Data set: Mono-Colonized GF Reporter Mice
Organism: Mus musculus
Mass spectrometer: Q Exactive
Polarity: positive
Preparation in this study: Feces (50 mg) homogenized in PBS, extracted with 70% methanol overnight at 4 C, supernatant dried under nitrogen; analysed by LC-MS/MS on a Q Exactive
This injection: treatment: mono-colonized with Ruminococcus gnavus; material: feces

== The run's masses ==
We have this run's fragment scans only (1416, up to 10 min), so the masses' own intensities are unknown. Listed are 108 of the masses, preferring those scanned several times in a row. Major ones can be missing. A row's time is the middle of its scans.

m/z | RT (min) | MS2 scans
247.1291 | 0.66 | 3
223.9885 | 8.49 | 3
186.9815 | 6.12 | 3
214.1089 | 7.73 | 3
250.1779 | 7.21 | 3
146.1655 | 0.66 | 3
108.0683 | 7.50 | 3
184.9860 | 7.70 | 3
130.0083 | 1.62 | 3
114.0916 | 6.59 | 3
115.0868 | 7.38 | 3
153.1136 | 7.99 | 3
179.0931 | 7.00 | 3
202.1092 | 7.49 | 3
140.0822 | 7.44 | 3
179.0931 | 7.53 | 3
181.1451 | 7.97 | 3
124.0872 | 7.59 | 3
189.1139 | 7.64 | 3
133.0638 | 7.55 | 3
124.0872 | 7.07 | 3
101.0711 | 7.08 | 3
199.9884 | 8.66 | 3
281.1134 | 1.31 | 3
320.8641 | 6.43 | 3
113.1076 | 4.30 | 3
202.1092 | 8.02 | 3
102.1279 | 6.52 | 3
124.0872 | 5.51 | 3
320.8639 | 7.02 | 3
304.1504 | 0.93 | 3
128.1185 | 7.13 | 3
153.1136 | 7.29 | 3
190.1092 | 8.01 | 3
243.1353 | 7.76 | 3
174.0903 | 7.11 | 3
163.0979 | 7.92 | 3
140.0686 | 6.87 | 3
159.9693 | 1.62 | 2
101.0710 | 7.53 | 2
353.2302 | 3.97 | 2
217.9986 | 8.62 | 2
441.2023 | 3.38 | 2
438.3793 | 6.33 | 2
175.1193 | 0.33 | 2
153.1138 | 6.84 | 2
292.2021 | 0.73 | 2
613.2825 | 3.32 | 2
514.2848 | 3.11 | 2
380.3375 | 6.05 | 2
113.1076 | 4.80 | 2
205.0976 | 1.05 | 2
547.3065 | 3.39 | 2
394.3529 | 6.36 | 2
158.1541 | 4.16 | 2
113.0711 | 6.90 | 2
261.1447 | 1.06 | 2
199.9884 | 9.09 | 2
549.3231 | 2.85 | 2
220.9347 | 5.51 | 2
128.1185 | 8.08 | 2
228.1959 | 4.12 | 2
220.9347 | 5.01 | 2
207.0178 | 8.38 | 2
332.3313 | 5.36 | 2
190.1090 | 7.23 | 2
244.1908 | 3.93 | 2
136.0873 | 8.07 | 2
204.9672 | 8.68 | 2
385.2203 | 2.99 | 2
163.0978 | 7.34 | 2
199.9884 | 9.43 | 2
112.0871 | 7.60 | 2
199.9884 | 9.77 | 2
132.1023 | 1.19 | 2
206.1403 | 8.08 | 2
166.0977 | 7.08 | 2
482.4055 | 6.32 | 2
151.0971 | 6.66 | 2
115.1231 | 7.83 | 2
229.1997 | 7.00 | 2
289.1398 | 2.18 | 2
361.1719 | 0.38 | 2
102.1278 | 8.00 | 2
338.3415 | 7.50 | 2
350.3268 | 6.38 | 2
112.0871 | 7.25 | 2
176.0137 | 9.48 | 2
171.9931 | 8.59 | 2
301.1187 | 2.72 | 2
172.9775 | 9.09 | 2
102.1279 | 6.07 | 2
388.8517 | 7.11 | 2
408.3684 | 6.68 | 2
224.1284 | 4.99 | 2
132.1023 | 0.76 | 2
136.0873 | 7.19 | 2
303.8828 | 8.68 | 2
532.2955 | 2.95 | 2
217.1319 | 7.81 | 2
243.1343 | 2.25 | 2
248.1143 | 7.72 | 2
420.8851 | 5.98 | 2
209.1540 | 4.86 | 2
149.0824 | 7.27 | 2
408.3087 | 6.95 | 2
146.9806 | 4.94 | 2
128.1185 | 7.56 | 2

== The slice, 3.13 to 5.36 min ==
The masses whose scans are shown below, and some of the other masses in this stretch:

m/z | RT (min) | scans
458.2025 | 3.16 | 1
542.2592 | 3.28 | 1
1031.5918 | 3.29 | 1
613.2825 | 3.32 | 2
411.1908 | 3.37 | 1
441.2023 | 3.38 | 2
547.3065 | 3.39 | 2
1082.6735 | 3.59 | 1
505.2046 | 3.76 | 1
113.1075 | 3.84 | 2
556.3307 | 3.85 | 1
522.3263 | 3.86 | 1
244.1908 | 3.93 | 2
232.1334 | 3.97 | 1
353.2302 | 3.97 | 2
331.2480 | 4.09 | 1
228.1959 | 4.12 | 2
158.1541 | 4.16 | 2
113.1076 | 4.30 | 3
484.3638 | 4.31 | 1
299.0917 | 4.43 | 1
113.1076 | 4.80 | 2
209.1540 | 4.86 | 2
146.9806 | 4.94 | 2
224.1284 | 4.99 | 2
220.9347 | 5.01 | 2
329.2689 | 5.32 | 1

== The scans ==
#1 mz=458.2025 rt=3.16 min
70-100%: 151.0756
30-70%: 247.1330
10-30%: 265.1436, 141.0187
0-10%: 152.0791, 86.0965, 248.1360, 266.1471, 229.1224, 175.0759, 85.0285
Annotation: Likely formula C21H28O10 ([M+NH4]+, ion C21H32NO10+). Class: Organooxygen compounds.
Candidates for C21H28O10 [M+NH4]+, with the chance of each: gamma-CEHC glucuronide, Cc1c(OC2OC(C(=O)O)C(O)C(O)C2O)cc2c(c1C)OC(C)(CCC(=O)O)CC2 0.45; other 0.55
Assigned peaks: m/z 265.1436 C15H21O4+; m/z 247.1330 C15H19O3+; m/z 229.1224 C15H17O2+; m/z 175.0759 C11H11O2+; m/z 151.0756 C9H11O2+; m/z 141.0187 C6H5O4+; m/z 85.0285 C4H5O2+

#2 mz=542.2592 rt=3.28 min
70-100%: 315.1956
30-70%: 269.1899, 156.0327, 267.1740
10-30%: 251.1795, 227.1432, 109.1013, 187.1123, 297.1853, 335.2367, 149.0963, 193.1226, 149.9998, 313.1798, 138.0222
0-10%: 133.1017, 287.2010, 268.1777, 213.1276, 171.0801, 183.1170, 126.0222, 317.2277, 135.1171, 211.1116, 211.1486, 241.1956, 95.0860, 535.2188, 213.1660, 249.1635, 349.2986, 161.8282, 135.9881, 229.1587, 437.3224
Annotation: Likely formula C26H36O11 ([M+NH4]+, ion C26H40NO11+).
Assigned peaks: m/z 335.2367 C24H31O+; m/z 317.2277 C24H29+; m/z 315.1956 C20H27O3+; m/z 313.1798 C20H25O3+; m/z 297.1853 C20H25O2+; m/z 287.2010 C19H27O2+; m/z 269.1899 C19H25O+; m/z 267.1740 C19H23O+; m/z 251.1795 C19H23+; m/z 249.1635 C19H21+; m/z 241.1956 C18H25+; m/z 229.1587 C16H21O+; m/z 227.1432 C16H19O+; m/z 213.1276 C15H17O+; m/z 211.1486 C16H19+; m/z 211.1116 C15H15O+; m/z 193.1226 C12H17O2+; m/z 187.1123 C13H15O+; m/z 183.1170 C14H15+; m/z 171.0801 C12H11O+; m/z 149.0963 C10H13O+; m/z 135.1171 C10H15+; m/z 133.1017 C10H13+; m/z 109.1013 C8H13+; m/z 95.0860 C7H11+

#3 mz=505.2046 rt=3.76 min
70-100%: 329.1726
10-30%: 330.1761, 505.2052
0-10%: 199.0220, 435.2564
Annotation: Likely formula C24H34O10 ([M+Na]+, ion C24H34NaO10+).
Assigned peaks: m/z 505.2052 C24H34NaO10+ (precursor); m/z 329.1726 C18H26NaO4+; m/z 199.0220 C6H8NaO6+

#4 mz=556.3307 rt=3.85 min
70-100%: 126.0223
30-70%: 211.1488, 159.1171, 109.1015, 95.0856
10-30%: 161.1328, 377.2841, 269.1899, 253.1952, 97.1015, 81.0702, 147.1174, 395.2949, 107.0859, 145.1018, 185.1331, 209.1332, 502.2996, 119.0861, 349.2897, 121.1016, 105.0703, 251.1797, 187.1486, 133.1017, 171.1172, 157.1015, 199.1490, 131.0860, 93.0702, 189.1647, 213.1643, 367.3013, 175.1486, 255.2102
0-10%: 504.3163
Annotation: Likely formula C29H49NO7S ([M+H]+, ion C29H50NO7S+). Class: Steroids and steroid derivatives.
Assigned peaks: m/z 502.2996 C29H44NO4S+; m/z 395.2949 C27H39O2+; m/z 377.2841 C27H37O+; m/z 367.3013 C26H39O+; m/z 349.2897 C26H37+; m/z 269.1899 C19H25O+; m/z 255.2102 C19H27+; m/z 253.1952 C19H25+; m/z 251.1797 C19H23+; m/z 213.1643 C16H21+; m/z 211.1488 C16H19+; m/z 209.1332 C16H17+; m/z 199.1490 C15H19+; m/z 189.1647 C14H21+; m/z 187.1486 C14H19+; m/z 185.1331 C14H17+; m/z 175.1486 C13H19+; m/z 171.1172 C13H15+; m/z 161.1328 C12H17+; m/z 159.1171 C12H15+; m/z 157.1015 C12H13+; m/z 147.1174 C11H15+; m/z 145.1018 C11H13+; m/z 133.1017 C10H13+; m/z 131.0860 C10H11+; m/z 126.0223 C2H8NO3S+; m/z 121.1016 C9H13+; m/z 119.0861 C9H11+; m/z 109.1015 C8H13+; m/z 107.0859 C8H11+; m/z 105.0703 C8H9+; m/z 97.1015 C7H13+; m/z 95.0856 C7H11+; m/z 93.0702 C7H9+; m/z 81.0702 C6H9+

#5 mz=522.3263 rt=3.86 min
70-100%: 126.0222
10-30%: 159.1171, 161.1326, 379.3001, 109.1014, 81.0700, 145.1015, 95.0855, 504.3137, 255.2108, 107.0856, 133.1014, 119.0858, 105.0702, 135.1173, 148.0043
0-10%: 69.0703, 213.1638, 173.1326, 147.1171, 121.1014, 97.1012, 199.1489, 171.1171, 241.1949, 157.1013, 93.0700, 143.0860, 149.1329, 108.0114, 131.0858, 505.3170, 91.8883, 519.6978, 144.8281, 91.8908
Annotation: Composition C29H48NO5S+; not identified further. Class: Steroids and steroid derivatives.
Assigned peaks: m/z 504.3137 C29H46NO4S+; m/z 379.3001 C27H39O+; m/z 255.2108 C19H27+; m/z 241.1949 C18H25+; m/z 213.1638 C16H21+; m/z 199.1489 C15H19+; m/z 173.1326 C13H17+; m/z 171.1171 C13H15+; m/z 161.1326 C12H17+; m/z 159.1171 C12H15+; m/z 157.1013 C12H13+; m/z 149.1329 C11H17+; m/z 147.1171 C11H15+; m/z 145.1015 C11H13+; m/z 143.0860 C11H11+; m/z 135.1173 C10H15+; m/z 133.1014 C10H13+; m/z 131.0858 C10H11+; m/z 126.0222 C2H8NO3S+; m/z 121.1014 C9H13+; m/z 119.0858 C9H11+; m/z 109.1014 C8H13+; m/z 108.0114 C2H6NO2S+; m/z 107.0856 C8H11+; m/z 105.0702 C8H9+; m/z 97.1012 C7H13+; m/z 95.0855 C7H11+; m/z 93.0700 C7H9+; m/z 81.0700 C6H9+; m/z 69.0703 C5H9+

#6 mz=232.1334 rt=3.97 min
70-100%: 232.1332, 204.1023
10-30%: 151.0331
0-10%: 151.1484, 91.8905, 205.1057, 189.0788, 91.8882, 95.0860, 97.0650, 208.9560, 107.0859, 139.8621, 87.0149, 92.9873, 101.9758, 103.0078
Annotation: Composition C14H18NO2+; not identified further.
Assigned peaks: m/z 232.1332 C14H18NO2+ (precursor); m/z 204.1023 C12H14NO2+; m/z 107.0859 C8H11+; m/z 97.0650 C6H9O+; m/z 95.0860 C7H11+

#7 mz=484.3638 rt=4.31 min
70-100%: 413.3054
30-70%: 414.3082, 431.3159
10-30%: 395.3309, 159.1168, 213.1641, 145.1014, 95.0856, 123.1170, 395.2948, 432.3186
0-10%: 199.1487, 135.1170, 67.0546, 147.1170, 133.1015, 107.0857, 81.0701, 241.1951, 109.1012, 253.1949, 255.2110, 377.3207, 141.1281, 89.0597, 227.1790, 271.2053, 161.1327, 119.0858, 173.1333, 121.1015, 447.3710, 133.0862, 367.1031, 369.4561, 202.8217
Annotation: Likely formula C27H46O6 ([M+NH4]+, ion C27H50NO6+). Class: Steroids and steroid derivatives.
Candidates for C27H46O6 [M+NH4]+, with the chance of each: CC(CCC(O)C(C)C(=O)O)C1CCC2C3C(O)CC4CC(O)CCC4(C)C3CC(O)C12C 0.13; CC(CCCC(C)(O)C(=O)O)C1CCC2C3C(O)CC4CC(O)CCC4(C)C3CC(O)C12C 0.11; CC(CCC(O)C(C)C(=O)O)C1C(O)CC2C3C(O)CC4CC(O)CCC4(C)C3CCC21C 0.03; other 0.73
Assigned peaks: m/z 431.3159 C27H43O4+; m/z 413.3054 C27H41O3+; m/z 395.2948 C27H39O2+; m/z 255.2110 C19H27+; m/z 253.1949 C19H25+; m/z 241.1951 C18H25+; m/z 227.1790 C17H23+; m/z 213.1641 C16H21+; m/z 199.1487 C15H19+; m/z 173.1333 C13H17+; m/z 161.1327 C12H17+; m/z 159.1168 C12H15+; m/z 147.1170 C11H15+; m/z 145.1014 C11H13+; m/z 141.1281 C9H17O+; m/z 135.1170 C10H15+; m/z 133.1015 C10H13+; m/z 123.1170 C9H15+; m/z 121.1015 C9H13+; m/z 119.0858 C9H11+; m/z 109.1012 C8H13+; m/z 107.0857 C8H11+; m/z 95.0856 C7H11+; m/z 81.0701 C6H9+; m/z 67.0546 C5H7+

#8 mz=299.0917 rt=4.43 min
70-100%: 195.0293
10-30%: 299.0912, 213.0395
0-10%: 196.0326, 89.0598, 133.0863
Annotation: Likely formula C17H14O5 ([M+H]+, ion C17H15O5+).
Candidates for C17H14O5 [M+H]+, with the chance of each: Lawinal, Cc1c(O)c(C=O)c2c(c1O)C(=O)CC(c1ccccc1)O2 0.04; O=Cc1c(O)c(C=O)c2c(c1O)CCC(c1ccccc1)O2 0.04; 8-formyl7-hydroxy-5-methoxyflavanone, COc1cc(O)c(C=O)c2c1C(=O)CC(c1ccccc1)O2 0.03; other 0.89
Assigned peaks: m/z 299.0912 C17H15O5+ (precursor); m/z 195.0293 C9H7O5+

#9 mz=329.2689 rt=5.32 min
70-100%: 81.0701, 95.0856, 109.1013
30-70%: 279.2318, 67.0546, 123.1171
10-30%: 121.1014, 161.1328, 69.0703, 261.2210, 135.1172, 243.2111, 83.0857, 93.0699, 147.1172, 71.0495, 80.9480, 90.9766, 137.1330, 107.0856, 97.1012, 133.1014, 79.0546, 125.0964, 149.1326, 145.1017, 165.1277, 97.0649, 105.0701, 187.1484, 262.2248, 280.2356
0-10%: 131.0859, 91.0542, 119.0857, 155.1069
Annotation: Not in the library, but it fragments like FA 18:1;O2 offset by +14.0157 = +CH2. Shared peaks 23, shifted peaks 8. That gives C19H36O4 ([M+H]+). Most simply one more CH2 (methylated form or homolog), position undetermined. Treat the relationship as a lead only.
Assigned peaks: m/z 279.2318 C18H31O2+; m/z 261.2210 C18H29O+; m/z 161.1328 C12H17+; m/z 149.1326 C11H17+; m/z 147.1172 C11H15+; m/z 145.1017 C11H13+; m/z 137.1330 C10H17+; m/z 135.1172 C10H15+; m/z 133.1014 C10H13+; m/z 131.0859 C10H11+; m/z 125.0964 C8H13O+; m/z 123.1171 C9H15+; m/z 121.1014 C9H13+; m/z 119.0857 C9H11+; m/z 109.1013 C8H13+; m/z 107.0856 C8H11+; m/z 105.0701 C8H9+; m/z 97.1012 C7H13+; m/z 97.0649 C6H9O+; m/z 95.0856 C7H11+; m/z 93.0699 C7H9+; m/z 91.0542 C7H7+; m/z 83.0857 C6H11+; m/z 81.0701 C6H9+; m/z 79.0546 C6H7+; m/z 71.0495 C4H7O+; m/z 69.0703 C5H9+; m/z 67.0546 C5H7+

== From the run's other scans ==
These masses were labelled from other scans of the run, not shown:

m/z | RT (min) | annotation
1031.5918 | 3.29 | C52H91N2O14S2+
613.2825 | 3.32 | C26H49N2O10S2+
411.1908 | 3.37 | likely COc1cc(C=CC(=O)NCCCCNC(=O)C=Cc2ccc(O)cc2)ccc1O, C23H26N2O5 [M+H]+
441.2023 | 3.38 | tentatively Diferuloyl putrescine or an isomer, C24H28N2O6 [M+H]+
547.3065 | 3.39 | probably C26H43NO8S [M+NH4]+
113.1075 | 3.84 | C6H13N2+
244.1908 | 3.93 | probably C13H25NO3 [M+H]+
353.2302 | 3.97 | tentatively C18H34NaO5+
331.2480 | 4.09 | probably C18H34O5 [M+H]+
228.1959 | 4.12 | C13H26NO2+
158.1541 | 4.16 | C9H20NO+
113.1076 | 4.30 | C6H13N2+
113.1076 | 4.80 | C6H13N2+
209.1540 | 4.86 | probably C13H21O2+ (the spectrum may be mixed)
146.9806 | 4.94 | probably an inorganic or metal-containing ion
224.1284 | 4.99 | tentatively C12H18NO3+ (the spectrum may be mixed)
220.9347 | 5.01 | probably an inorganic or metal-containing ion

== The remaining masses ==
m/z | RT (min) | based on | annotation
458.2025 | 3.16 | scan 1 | probably C21H28O10 [M+NH4]+
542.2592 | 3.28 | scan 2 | probably C26H36O11 [M+NH4]+
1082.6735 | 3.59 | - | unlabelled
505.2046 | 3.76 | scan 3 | probably C24H34O10 [M+Na]+
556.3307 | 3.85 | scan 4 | probably C29H49NO7S [M+H]+
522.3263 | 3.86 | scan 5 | C29H48NO5S+
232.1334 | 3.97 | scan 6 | C14H18NO2+
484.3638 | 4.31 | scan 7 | probably C27H46O6 [M+NH4]+
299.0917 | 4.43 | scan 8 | probably C17H14O5 [M+H]+
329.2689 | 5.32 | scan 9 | probably C19H36O4 [M+H]+